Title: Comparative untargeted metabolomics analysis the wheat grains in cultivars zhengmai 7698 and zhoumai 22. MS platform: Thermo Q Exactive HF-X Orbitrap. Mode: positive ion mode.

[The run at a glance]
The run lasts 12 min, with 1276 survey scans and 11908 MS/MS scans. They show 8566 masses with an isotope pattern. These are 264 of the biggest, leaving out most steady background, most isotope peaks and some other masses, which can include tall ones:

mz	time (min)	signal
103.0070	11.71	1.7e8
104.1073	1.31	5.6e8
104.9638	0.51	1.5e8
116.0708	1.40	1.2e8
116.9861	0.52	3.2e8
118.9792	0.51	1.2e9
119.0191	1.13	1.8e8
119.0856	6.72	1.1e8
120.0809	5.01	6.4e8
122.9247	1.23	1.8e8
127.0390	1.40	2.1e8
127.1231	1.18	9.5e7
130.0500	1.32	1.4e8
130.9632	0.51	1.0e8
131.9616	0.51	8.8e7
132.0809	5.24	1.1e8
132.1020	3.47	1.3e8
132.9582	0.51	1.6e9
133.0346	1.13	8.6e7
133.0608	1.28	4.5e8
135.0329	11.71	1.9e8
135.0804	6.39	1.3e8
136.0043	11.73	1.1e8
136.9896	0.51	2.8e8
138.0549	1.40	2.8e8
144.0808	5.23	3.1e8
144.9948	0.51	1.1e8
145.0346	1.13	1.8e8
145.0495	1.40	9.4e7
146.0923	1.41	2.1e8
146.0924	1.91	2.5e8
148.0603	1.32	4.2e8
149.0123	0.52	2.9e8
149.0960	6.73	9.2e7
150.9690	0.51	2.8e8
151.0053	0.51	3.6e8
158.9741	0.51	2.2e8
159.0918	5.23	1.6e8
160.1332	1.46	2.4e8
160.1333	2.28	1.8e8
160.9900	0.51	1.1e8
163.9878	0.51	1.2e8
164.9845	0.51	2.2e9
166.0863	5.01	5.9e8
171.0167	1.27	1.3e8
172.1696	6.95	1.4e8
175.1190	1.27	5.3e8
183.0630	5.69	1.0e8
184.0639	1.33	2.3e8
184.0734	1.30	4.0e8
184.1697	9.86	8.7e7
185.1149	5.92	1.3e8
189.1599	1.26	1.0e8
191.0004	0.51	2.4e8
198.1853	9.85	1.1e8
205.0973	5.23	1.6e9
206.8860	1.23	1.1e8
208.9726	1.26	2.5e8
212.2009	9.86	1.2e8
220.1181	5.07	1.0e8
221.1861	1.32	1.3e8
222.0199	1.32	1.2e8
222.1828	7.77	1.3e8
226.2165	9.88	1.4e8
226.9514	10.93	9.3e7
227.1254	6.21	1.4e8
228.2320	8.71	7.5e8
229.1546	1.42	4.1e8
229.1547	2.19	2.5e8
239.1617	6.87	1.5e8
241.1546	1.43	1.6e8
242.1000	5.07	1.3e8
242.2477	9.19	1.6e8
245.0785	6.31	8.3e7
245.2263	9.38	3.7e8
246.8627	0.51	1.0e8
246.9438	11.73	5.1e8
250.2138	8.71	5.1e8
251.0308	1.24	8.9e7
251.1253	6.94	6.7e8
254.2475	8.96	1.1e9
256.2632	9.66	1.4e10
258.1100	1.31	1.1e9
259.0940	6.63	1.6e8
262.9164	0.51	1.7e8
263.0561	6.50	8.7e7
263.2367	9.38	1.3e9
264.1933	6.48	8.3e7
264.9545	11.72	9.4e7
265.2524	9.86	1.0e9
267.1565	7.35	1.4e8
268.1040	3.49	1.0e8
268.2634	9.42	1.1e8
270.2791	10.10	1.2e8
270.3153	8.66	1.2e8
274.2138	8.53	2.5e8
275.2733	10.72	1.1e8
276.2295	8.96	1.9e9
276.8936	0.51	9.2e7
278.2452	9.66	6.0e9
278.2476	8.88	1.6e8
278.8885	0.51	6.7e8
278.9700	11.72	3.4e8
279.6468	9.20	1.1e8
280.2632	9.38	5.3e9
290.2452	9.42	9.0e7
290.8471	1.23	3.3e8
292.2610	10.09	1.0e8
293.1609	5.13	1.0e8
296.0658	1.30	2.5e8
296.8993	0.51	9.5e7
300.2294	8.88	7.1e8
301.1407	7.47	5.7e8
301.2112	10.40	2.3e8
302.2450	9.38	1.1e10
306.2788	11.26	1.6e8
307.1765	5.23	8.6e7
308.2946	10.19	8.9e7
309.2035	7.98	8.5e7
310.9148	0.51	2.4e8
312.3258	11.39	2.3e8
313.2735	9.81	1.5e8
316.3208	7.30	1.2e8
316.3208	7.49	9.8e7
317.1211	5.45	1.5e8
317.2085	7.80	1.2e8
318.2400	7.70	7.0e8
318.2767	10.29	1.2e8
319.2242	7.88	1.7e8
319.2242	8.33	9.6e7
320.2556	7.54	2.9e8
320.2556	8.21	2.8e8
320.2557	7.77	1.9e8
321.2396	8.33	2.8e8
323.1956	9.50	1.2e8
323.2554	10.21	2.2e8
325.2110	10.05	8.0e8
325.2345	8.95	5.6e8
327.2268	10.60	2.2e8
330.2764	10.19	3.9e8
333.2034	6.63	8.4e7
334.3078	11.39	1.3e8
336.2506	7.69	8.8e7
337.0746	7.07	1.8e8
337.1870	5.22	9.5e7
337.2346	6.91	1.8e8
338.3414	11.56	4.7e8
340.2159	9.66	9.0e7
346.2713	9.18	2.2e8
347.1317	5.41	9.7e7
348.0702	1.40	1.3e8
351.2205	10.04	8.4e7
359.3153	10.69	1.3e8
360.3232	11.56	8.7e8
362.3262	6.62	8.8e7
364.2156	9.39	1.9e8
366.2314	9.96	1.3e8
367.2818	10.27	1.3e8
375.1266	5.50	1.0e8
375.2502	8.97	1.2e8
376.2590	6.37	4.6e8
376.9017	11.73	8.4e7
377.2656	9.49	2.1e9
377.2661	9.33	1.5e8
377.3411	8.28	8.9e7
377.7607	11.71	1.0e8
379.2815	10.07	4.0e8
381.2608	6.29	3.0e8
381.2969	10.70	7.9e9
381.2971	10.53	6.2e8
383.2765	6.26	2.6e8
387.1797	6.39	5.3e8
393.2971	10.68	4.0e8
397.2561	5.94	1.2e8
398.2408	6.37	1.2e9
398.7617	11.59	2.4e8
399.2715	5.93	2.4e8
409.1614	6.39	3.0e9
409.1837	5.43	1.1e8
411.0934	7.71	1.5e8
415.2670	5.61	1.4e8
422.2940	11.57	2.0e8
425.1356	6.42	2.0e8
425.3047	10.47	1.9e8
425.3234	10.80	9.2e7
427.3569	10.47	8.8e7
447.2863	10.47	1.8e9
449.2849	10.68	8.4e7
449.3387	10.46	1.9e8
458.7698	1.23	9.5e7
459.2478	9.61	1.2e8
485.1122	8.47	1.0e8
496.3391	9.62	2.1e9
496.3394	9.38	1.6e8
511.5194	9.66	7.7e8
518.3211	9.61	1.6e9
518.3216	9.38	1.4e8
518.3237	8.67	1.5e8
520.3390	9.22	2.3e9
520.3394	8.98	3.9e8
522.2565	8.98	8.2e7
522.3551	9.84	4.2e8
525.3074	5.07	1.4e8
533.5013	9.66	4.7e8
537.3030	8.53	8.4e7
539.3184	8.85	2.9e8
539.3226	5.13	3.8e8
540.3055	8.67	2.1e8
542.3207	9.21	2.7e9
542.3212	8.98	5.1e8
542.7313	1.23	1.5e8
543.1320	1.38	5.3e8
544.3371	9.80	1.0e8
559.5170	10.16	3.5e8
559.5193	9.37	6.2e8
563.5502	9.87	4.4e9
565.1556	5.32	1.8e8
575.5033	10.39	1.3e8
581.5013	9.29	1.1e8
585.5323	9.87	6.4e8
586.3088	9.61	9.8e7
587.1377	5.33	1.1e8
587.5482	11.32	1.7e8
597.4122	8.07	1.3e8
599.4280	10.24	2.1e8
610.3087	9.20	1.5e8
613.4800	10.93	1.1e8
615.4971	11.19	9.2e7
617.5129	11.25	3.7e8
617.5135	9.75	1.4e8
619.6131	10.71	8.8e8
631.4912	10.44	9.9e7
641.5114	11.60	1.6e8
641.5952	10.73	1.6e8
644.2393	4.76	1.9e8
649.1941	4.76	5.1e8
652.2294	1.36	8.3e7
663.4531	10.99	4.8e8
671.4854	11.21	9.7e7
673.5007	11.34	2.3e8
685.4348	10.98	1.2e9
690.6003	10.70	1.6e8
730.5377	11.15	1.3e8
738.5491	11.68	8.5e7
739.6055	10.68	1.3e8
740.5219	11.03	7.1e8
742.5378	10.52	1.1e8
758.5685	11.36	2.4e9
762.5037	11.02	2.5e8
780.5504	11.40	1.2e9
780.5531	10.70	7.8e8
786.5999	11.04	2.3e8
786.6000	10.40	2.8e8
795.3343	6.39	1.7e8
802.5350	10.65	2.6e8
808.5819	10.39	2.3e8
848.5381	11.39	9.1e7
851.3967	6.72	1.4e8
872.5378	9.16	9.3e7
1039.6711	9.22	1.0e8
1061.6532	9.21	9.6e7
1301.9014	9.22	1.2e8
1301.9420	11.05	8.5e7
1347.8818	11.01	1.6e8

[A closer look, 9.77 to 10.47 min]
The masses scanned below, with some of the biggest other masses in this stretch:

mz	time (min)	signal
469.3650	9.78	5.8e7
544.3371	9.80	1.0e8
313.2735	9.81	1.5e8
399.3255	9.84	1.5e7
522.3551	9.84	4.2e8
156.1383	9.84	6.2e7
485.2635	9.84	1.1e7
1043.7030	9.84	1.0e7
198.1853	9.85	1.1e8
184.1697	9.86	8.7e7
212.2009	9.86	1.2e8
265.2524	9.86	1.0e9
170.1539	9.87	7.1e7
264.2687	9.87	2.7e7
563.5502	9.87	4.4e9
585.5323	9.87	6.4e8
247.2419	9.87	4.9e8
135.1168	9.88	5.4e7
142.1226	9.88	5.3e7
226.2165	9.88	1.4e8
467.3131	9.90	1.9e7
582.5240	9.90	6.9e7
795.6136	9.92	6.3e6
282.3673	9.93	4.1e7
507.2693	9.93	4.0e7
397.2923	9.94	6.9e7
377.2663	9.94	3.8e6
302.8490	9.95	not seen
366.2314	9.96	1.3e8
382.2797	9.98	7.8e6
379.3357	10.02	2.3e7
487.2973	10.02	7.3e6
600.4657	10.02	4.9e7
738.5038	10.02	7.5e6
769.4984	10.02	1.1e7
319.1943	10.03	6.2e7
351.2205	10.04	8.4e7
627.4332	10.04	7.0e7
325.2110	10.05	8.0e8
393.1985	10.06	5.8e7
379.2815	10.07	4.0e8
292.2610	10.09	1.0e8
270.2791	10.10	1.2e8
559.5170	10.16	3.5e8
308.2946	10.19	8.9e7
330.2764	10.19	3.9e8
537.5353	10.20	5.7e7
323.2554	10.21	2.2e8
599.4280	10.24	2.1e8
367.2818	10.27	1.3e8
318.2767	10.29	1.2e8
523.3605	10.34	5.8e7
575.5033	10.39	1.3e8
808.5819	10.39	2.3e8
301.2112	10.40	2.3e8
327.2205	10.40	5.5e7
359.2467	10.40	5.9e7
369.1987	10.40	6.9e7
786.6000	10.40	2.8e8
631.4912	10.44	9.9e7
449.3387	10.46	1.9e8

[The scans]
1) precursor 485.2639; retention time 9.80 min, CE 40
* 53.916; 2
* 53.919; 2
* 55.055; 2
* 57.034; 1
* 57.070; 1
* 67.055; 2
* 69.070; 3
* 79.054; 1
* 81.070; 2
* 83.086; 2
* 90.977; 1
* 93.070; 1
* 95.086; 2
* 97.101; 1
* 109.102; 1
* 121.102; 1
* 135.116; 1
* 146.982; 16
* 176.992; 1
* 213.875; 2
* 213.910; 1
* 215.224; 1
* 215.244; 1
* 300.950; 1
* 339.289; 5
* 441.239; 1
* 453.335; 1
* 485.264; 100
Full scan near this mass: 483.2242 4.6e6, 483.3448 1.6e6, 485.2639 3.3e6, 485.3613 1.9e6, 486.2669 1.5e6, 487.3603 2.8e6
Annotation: Best ion formula, uncertain: C23H43NaO7P+. (p = 0.61).
Ranked candidates for C23H43O7P [M+Na]+:
  CCCCCCCCC=CCCCCCCCC(=O)OCC(O)COP1(=O)OCCO1 (in silico) (13%)
  other (87%)
Fragment ions:
  55.055: C4H7+
  57.034: C3H5O+
  57.070: C4H9+
  67.055: C5H7+
  69.070: C5H9+
  81.070: C6H9+
  83.086: C6H11+
  93.070: C7H9+
  95.086: C7H11+
  97.101: C7H13+
  109.102: C8H13+
  121.102: C9H13+
  135.116: C10H15+
  146.982: C2H5NaO4P+
  176.992: C3H7NaO5P+
  441.239: C21H39NaO6P+ loss of C2H4O
  485.264: precursor

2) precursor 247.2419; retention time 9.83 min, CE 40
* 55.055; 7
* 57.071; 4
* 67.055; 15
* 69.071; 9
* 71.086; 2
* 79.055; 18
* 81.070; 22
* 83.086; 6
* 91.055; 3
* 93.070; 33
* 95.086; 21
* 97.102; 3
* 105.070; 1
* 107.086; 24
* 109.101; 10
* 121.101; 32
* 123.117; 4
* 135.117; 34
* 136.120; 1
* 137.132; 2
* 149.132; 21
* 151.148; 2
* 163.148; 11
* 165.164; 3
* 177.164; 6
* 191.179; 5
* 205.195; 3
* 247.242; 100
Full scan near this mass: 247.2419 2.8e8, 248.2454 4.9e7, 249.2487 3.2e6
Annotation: The ion is C18H31+. (p = 1.00).
Fragment ions:
  55.055: C4H7+ loss of C14H24
  57.071: C4H9+ loss of C14H22
  67.055: C5H7+ loss of C13H24
  69.071: C5H9+ loss of C13H22
  71.086: C5H11+ loss of C13H20
  79.055: C6H7+ loss of C12H24
  81.070: C6H9+ loss of C12H22
  83.086: C6H11+ loss of C12H20
  91.055: C7H7+ loss of C11H24
  93.070: C7H9+ loss of C11H22
  95.086: C7H11+ loss of C11H20
  97.102: C7H13+ loss of C11H18
  107.086: C8H11+ loss of C10H20
  109.101: C8H13+ loss of C10H18
  121.101: C9H13+ loss of C9H18
  123.117: C9H15+ loss of C9H16
  135.117: C10H15+ loss of C8H16
  137.132: C10H17+ loss of C8H14
  149.132: C11H17+ loss of C7H14
  151.148: C11H19+ loss of C7H12
  163.148: C12H19+ loss of C6H12
  165.164: C12H21+ loss of C6H10
  177.164: C13H21+ loss of C5H10
  191.179: C14H23+ loss of C4H8
  205.195: C15H25+ loss of C3H6
  247.242: precursor

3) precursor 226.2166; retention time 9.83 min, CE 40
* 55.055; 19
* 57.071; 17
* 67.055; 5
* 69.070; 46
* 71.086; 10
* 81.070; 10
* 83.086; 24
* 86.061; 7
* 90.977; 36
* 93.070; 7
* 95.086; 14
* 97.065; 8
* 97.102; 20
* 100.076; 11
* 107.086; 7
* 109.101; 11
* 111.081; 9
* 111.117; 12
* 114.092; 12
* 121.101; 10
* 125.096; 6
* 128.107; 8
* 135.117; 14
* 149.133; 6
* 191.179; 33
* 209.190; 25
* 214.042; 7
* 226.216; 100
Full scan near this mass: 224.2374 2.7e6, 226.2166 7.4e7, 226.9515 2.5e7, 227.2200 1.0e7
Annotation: The ion is C14H28NO+. (p = 1.00). Class: Fatty Acyls.
Fragment ions:
  55.055: C4H7+ loss of C10H21NO
  57.071: C4H9+ loss of C10H19NO
  67.055: C5H7+ loss of C9H21NO
  69.070: C5H9+ loss of C9H19NO
  71.086: C5H11+ loss of C9H17NO
  81.070: C6H9+ loss of C8H19NO
  83.086: C6H11+ loss of C8H17NO
  86.061: C4H8NO+ loss of C10H20
  93.070: C7H9+
  95.086: C7H11+ loss of C7H17NO
  97.065: C6H9O+ loss of C8H19N
  97.102: C7H13+ loss of C7H15NO
  100.076: C5H10NO+ loss of C9H18
  107.086: C8H11+
  109.101: C8H13+ loss of C6H15NO
  111.081: C7H11O+ loss of C7H17N
  111.117: C8H15+ loss of C6H13NO
  114.092: C6H12NO+ loss of C8H16
  121.101: C9H13+
  125.096: C8H13O+ loss of C6H15N
  128.107: C7H14NO+ loss of C7H14
  149.133: C11H17+
  191.179: C14H23+ loss of H2O + NH3
  209.190: C14H25O+ loss of NH3
  226.216: precursor

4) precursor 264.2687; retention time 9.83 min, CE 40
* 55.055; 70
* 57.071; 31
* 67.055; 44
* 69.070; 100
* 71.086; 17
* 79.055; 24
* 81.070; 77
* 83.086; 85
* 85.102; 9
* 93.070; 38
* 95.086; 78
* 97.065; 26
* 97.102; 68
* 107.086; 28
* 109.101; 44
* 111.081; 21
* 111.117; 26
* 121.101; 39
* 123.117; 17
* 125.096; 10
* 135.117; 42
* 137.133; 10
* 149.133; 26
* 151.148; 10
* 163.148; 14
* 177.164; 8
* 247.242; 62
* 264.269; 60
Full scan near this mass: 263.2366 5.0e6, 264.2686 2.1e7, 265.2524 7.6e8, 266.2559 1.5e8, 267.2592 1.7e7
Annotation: The ion is C18H34N+. (p = 1.00).
Fragment ions:
  55.055: C4H7+
  57.071: C4H9+
  67.055: C5H7+ loss of C13H27N
  69.070: C5H9+ loss of C13H25N
  71.086: C5H11+ loss of C13H23N
  79.055: C6H7+ loss of C12H27N
  81.070: C6H9+ loss of C12H25N
  83.086: C6H11+ loss of C12H23N
  85.102: C6H13+ loss of C12H21N
  93.070: C7H9+ loss of C11H25N
  95.086: C7H11+ loss of C11H23N
  97.102: C7H13+ loss of C11H21N
  107.086: C8H11+ loss of C10H23N
  109.101: C8H13+ loss of C10H21N
  111.117: C8H15+ loss of C10H19N
  121.101: C9H13+ loss of C9H21N
  123.117: C9H15+ loss of C9H19N
  135.117: C10H15+ loss of C8H19N
  137.133: C10H17+ loss of C8H17N
  149.133: C11H17+ loss of C7H17N
  151.148: C11H19+ loss of C7H15N
  163.148: C12H19+ loss of C6H15N
  177.164: C13H21+ loss of C5H13N
  247.242: C18H31+ loss of NH3
  264.269: precursor

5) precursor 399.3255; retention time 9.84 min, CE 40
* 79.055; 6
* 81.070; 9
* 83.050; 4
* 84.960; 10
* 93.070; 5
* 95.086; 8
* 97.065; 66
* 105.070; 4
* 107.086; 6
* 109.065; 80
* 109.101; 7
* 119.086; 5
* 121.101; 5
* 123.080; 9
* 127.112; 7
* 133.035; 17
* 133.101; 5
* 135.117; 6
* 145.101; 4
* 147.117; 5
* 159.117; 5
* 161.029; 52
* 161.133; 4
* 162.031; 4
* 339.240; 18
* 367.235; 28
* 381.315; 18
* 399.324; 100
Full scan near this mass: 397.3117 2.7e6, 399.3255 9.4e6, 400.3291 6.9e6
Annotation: Losses from the precursor: H2O to 381.315. Small ions: 159.117 C12H15+, 147.117 C11H15+, 135.117 C10H15+, 133.101 C10H13+, 127.112 C8H15O+, 121.101 C9H13+, 119.086 C9H11+, 109.101 C8H13+, 109.065 C7H9O+, 107.086 C8H11+, 97.065 C6H9O+, 95.086 C7H11+, 93.070 C7H9+, 81.070 C6H9+, 79.055 C6H7+.

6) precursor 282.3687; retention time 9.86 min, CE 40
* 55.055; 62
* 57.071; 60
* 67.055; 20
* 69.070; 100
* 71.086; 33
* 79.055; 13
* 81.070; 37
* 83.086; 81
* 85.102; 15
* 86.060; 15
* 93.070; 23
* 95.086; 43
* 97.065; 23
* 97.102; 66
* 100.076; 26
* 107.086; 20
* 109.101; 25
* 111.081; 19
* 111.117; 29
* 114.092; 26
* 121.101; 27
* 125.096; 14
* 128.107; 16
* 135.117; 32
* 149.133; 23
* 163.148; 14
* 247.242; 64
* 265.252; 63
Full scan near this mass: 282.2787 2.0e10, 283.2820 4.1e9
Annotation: Small ions: 81.070 C6H9+, 79.055 C6H7+, 71.086 C5H11+, 69.070 C5H9+, 67.055 C5H7+, 57.071 C4H9+, 55.055 C4H7+. The spectrum may be mixed.

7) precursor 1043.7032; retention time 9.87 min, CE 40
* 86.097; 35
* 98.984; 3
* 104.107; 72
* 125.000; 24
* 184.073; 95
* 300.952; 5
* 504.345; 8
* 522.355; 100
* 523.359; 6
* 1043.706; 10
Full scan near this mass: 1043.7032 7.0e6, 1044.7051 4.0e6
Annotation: The ion is C52H105N2O14P2+. (p = 0.99). Class: Glycerophospholipids.
Fragment ions:
  86.097: C5H12N+
  104.107: C5H14NO+
  125.000: C2H6O4P+
  184.073: C5H15NO4P+
  300.952: C6H7O10P2+
  504.345: C26H51NO6P+
  1043.706: precursor

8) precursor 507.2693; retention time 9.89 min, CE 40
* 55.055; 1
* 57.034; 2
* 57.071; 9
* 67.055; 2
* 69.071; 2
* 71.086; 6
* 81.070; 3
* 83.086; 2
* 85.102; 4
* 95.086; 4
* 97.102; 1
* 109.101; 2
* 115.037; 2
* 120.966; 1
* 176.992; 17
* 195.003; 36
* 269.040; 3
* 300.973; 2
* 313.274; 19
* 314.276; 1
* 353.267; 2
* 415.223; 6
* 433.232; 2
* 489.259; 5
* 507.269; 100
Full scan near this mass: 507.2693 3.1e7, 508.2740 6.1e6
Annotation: [M+Na]+ of LPG 16:0, C22H45O9P. (p = 0.91).
Fragment ions:
  57.034: C3H5O+
  57.071: C4H9+
  67.055: C5H7+
  69.071: C5H9+
  71.086: C5H11+
  81.070: C6H9+
  83.086: C6H11+
  85.102: C6H13+
  95.086: C7H11+
  109.101: C8H13+
  115.037: C3H8NaO3+
  176.992: C3H7NaO5P+
  195.003: C3H9NaO6P+
  313.274: C19H37O3+ loss of C3H8NaO6P
  353.267: C19H38NaO4+ loss of C3H7O5P
  415.223: C19H37NaO6P+ loss of C3H8O3
  433.232: C19H39NaO7P+ loss of C3H6O2
  489.259: C22H43NaO8P+ loss of H2O
  507.269: precursor

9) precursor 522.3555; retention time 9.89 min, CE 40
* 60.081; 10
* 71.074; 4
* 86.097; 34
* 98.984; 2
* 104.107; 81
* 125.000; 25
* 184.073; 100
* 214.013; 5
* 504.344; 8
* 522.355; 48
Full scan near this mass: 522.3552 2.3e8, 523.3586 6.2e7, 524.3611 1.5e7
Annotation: [M+H]+ of LPC 18:1, C26H52NO7P (rule-based lipid annotation).
Fragment ions:
  60.081: C3H10N+
  86.097: C5H12N+
  104.107: C5H14NO+
  125.000: C2H6O4P+
  184.073: C5H15NO4P+
  504.344: C26H51NO6P+ loss of H2O
  522.355: precursor

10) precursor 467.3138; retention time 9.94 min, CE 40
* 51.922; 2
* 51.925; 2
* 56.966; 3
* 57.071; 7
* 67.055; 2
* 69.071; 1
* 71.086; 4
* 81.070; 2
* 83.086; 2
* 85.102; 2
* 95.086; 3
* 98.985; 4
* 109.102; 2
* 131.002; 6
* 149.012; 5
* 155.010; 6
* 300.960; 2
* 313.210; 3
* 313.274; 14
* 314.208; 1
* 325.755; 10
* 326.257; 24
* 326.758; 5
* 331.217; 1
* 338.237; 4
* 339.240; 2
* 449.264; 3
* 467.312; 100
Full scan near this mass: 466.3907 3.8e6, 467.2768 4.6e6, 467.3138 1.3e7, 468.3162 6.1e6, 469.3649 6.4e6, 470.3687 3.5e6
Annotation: Small ions: 109.102 C8H13+, 95.086 C7H11+, 85.102 C6H13+, 83.086 C6H11+, 81.070 C6H9+, 71.086 C5H11+, 69.071 C5H9+, 67.055 C5H7+, 57.071 C4H9+.

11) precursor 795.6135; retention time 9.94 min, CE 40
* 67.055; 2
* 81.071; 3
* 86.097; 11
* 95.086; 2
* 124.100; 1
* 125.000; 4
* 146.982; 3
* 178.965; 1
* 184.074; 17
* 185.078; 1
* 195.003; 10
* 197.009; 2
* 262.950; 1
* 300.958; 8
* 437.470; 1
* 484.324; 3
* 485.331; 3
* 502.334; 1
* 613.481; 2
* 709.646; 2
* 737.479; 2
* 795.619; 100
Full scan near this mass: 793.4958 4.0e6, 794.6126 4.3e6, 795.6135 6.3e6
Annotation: Small ions: 95.086 C7H11+, 86.097 C5H12N+, 81.071 C6H9+, 67.055 C5H7+.

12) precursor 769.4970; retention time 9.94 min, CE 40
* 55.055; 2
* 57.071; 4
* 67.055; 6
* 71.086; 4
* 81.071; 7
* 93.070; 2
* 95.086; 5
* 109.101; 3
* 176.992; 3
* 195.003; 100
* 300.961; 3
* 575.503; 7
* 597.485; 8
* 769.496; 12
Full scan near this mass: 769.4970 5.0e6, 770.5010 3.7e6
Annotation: C40H75NaO10P+; most likely C40H75O10P as [M+Na]+. No structure assigned. (p = 0.97). Class: Glycerophospholipids.
Fragment ions:
  57.071: C4H9+
  67.055: C5H7+
  81.071: C6H9+
  95.086: C7H11+
  195.003: C3H9NaO6P+
  769.496: precursor

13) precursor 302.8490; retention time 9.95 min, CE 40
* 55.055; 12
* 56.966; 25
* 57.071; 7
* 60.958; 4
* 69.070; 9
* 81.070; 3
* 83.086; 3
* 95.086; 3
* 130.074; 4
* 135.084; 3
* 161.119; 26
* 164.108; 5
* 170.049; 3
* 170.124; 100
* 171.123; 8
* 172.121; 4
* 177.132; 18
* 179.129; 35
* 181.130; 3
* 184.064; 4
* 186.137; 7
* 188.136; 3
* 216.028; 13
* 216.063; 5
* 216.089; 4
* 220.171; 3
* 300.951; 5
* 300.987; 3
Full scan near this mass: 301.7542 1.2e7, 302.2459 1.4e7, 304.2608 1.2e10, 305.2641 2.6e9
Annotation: Small ions: 69.070 C5H9+, 57.071 C4H9+, 55.055 C4H7+.

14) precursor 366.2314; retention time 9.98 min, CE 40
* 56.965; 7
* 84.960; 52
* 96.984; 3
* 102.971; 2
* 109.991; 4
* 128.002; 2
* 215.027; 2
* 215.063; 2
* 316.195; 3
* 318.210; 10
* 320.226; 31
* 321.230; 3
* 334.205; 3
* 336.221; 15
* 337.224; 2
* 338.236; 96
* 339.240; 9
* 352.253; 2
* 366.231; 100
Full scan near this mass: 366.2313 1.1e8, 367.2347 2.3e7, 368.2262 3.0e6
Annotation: Losses from the precursor: CO to 338.236, CH2O to 336.221, CH2O2 to 320.226.

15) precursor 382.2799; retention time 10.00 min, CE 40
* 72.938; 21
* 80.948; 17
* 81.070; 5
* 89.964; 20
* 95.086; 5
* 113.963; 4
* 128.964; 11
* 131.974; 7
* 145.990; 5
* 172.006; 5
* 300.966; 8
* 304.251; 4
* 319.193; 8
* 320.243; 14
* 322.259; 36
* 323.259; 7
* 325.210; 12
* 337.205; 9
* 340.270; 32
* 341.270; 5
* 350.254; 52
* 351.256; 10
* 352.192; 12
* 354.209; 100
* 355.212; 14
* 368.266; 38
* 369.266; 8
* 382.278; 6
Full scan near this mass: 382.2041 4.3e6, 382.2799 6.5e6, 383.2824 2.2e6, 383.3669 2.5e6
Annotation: Losses from the precursor: CH4O to 350.254, C2H2O to 340.270, C2H4O2 to 322.259. Small ions: 95.086 C7H11+, 81.070 C6H9+.

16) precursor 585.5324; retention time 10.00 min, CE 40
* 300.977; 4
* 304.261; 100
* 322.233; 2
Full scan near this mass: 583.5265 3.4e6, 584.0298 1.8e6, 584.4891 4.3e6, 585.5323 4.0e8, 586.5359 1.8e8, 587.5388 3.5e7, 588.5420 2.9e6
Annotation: The ion is C36H70N2NaO2+. This ion alone may not settle the call. (p = 0.98).
Fragment ions:
  304.261: C18H35NNaO+

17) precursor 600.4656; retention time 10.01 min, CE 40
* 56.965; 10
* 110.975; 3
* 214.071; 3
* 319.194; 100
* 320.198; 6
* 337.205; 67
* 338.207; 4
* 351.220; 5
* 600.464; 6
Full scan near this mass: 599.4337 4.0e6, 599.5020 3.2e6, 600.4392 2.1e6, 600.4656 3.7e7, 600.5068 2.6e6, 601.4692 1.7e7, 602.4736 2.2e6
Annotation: Candidate ion formulas, none certain: C34H66NO5S+ 0.12.

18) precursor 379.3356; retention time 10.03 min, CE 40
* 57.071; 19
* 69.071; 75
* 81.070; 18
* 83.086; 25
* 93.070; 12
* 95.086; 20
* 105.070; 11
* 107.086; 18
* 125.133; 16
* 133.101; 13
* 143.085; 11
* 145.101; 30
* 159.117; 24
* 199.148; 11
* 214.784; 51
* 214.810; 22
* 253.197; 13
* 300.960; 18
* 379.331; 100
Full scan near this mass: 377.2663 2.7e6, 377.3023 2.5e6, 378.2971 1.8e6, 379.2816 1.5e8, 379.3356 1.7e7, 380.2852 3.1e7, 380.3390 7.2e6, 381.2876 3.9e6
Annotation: The ion is C28H43+. (p = 0.99). Class: Steroids and steroid derivatives.
Fragment ions:
  57.071: C4H9+
  69.071: C5H9+
  81.070: C6H9+
  83.086: C6H11+
  93.070: C7H9+
  95.086: C7H11+
  105.070: C8H9+
  107.086: C8H11+
  125.133: C9H17+
  133.101: C10H13+
  143.085: C11H11+
  145.101: C11H13+
  159.117: C12H15+
  199.148: C15H19+ loss of C13H24

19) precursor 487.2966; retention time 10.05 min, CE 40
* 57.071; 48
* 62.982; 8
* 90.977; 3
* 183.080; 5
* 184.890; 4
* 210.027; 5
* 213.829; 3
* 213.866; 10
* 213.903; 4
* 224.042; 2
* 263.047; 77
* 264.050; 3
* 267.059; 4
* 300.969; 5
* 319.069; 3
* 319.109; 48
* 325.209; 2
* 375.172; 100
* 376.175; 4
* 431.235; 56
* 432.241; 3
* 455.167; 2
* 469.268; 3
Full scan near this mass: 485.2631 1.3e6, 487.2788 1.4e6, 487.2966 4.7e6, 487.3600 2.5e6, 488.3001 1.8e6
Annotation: Tentatively CC(C)(C)c1cc2c(c(C(C)(C)C)c1)OP(=O)(O)Oc1c(cc(C(C)(C)C)cc1C(C)(C)C)C2 (C29H43O4P, [M+H]+). (p = 0.51). Class: Organic phosphoric acids and derivatives.
Ranked candidates for C29H43O4P [M+H]+:
  CC(C)(C)c1cc2c(c(C(C)(C)C)c1)OP(=O)(O)Oc1c(cc(C(C)(C)C)cc1C(C)(C)C)C2 (51%)
  CC(C)(C)c1ccc2c(C(C)(C)C)c1Cc1c(C(C)(C)C)ccc(c1C(C)(C)C)OP(=O)(O)O2 (4%)
  COP1(=O)Oc2c(cc(C(C)(C)C)cc2C(C)(C)C)-c2cc(C(C)(C)C)cc(C(C)(C)C)c2O1 (4%)
  CC(C)(C)c1cc2c(c(C(C)(C)C)c1)Cc1c(cc(C(C)(C)C)cc1C(C)(C)C)OP(=O)(O)O2 (4%)
  other (37%)
Fragment ions:
  57.071: C4H9+
  183.080: C13H11O+
  263.047: C13H12O4P+
  319.109: C17H20O4P+ loss of C12H24
  375.172: C21H28O4P+ loss of C8H16
  431.235: C25H36O4P+ loss of C4H8

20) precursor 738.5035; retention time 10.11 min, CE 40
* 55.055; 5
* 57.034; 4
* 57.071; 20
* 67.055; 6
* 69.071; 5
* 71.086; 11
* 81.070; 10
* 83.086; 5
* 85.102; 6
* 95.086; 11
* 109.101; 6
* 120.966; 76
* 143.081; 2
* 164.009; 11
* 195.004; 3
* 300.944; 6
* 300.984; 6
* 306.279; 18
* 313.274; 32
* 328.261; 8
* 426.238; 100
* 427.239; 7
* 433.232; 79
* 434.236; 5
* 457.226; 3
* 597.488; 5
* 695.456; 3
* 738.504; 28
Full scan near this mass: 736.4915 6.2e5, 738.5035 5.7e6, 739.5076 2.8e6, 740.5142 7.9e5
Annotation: C39H74NNaO8P+; most likely C39H74NO8P as [M+Na]+. No structure assigned. (p = 0.77). Class: Glycerophospholipids.
Fragment ions:
  55.055: C4H7+
  57.034: C3H5O+
  57.071: C4H9+
  67.055: C5H7+
  69.071: C5H9+
  71.086: C5H11+
  81.070: C6H9+
  83.086: C6H11+
  85.102: C6H13+
  95.086: C7H11+
  109.101: C8H13+
  164.009: C2H8NNaO4P+
  313.274: C19H37O3+
  328.261: C20H35NNaO+
  426.238: C20H38NNaO5P+
  433.232: C19H39NaO7P+
  738.504: precursor

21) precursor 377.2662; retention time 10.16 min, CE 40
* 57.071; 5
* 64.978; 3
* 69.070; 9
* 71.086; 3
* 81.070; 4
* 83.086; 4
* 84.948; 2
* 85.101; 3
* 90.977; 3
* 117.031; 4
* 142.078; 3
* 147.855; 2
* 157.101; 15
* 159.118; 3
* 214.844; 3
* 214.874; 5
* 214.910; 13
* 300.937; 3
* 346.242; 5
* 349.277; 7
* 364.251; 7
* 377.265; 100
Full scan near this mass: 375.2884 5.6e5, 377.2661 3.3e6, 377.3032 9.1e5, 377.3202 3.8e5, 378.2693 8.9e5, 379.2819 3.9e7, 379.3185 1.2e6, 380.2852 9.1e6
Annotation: Small ions: 159.118 C12H15+, 157.101 C12H13+, 85.101 C6H13+, 83.086 C6H11+, 81.070 C6H9+, 71.086 C5H11+, 69.070 C5H9+, 57.071 C4H9+.

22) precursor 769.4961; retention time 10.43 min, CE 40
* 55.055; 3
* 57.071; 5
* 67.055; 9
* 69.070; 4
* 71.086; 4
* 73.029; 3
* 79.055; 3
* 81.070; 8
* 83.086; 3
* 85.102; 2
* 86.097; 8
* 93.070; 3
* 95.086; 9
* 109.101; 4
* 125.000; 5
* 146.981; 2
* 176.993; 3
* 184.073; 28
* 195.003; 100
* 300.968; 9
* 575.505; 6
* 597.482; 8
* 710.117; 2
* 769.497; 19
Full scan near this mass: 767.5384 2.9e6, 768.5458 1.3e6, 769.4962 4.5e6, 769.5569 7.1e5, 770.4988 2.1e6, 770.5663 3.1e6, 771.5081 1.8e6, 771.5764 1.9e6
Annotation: C40H75NaO10P+; most likely C40H75O10P as [M+Na]+. No structure assigned. (p = 0.89). Class: Glycerophospholipids.
Fragment ions:
  57.071: C4H9+
  67.055: C5H7+
  69.070: C5H9+
  81.070: C6H9+
  95.086: C7H11+
  195.003: C3H9NaO6P+
  769.497: precursor

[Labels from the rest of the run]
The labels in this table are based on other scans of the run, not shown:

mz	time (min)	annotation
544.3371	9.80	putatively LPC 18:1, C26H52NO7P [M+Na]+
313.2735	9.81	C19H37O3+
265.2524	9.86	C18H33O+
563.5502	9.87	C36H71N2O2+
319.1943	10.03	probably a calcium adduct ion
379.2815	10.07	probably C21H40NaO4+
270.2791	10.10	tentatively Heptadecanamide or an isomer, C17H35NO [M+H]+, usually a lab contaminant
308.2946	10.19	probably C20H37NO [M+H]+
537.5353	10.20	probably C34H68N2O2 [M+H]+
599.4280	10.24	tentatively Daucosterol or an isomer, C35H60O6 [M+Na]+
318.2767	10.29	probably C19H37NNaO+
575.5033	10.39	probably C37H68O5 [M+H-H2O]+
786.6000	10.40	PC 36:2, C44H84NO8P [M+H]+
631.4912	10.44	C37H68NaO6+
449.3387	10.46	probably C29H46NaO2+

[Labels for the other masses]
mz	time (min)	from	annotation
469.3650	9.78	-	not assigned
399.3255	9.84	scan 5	not assigned
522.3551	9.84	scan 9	LPC 18:1, C26H52NO7P [M+H]+
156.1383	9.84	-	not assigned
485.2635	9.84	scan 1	tentatively C23H43NaO7P+
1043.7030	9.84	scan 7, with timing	probably [2M+H]+ of the molecule that gives 522.3551 (LPC 18:1)
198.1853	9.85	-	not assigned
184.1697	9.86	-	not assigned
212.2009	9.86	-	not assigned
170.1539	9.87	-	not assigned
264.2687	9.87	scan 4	C18H34N+
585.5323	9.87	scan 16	probably C36H70N2NaO2+
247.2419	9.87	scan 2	C18H31+
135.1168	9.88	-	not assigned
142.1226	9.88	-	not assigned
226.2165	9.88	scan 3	C14H28NO+
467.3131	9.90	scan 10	not assigned
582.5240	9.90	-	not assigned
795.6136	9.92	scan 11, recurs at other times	not assigned (perhaps background, or a peak's tail)
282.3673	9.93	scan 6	not assigned
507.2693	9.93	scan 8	LPG 16:0, C22H45O9P [M+Na]+
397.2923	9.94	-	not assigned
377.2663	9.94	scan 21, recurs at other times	not assigned (perhaps background, or a peak's tail)
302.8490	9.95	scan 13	not assigned
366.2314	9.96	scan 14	not assigned
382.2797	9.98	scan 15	not assigned
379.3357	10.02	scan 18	C28H43+
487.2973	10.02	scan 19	tentatively CC(C)(C)c1cc2c(c(C(C)(C)C)c1)OP(=O)(O)Oc1c(cc(C(C)(C)C)cc1C(C)(C)C)C2, C29H43O4P [M+H]+, usually a lab contaminant
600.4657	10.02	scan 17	not assigned
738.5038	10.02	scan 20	probably C39H74NO8P [M+Na]+
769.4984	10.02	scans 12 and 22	probably C40H75O10P [M+Na]+
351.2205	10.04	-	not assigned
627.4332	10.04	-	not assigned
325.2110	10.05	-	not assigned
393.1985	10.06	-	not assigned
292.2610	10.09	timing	probably [M+Na]+ of the molecule that gives 270.2791 (tentatively Heptadecanamide or an isomer), usually a lab contaminant
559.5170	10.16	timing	probably [M+Na]+ of the molecule that gives 537.5353 (C34H68N2O2)
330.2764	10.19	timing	probably [M+Na]+ of the molecule that gives 308.2946 (C20H37NO)
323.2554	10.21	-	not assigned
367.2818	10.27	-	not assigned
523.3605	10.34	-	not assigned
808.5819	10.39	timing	probably [M+Na]+ of the molecule that gives 786.6000 (PC 36:2)
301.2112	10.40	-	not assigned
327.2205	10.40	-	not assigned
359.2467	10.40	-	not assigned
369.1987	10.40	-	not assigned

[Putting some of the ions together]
- At 9.84 min, 2 masses probably come from one molecule, LPC 18:1 (C26H52NO7P): 522.3551 [M+H]+ and 1043.7030 [2M+H]+.
- At 10.10 min, 2 masses probably come from one molecule, tentatively Heptadecanamide or an isomer (C17H35NO), usually a lab contaminant: 270.2791 [M+H]+ and 292.2610 [M+Na]+.
- At 10.19 min, 2 masses probably come from one molecule, C20H37NO: 308.2946 [M+H]+ and 330.2764 [M+Na]+.
- At 10.20 min, 2 masses probably come from one molecule, C34H68N2O2: 537.5353 [M+H]+ and 559.5170 [M+Na]+.
- At 10.40 min, 2 masses probably come from one molecule, PC 36:2 (C44H84NO8P): 786.6000 [M+H]+ and 808.5819 [M+Na]+.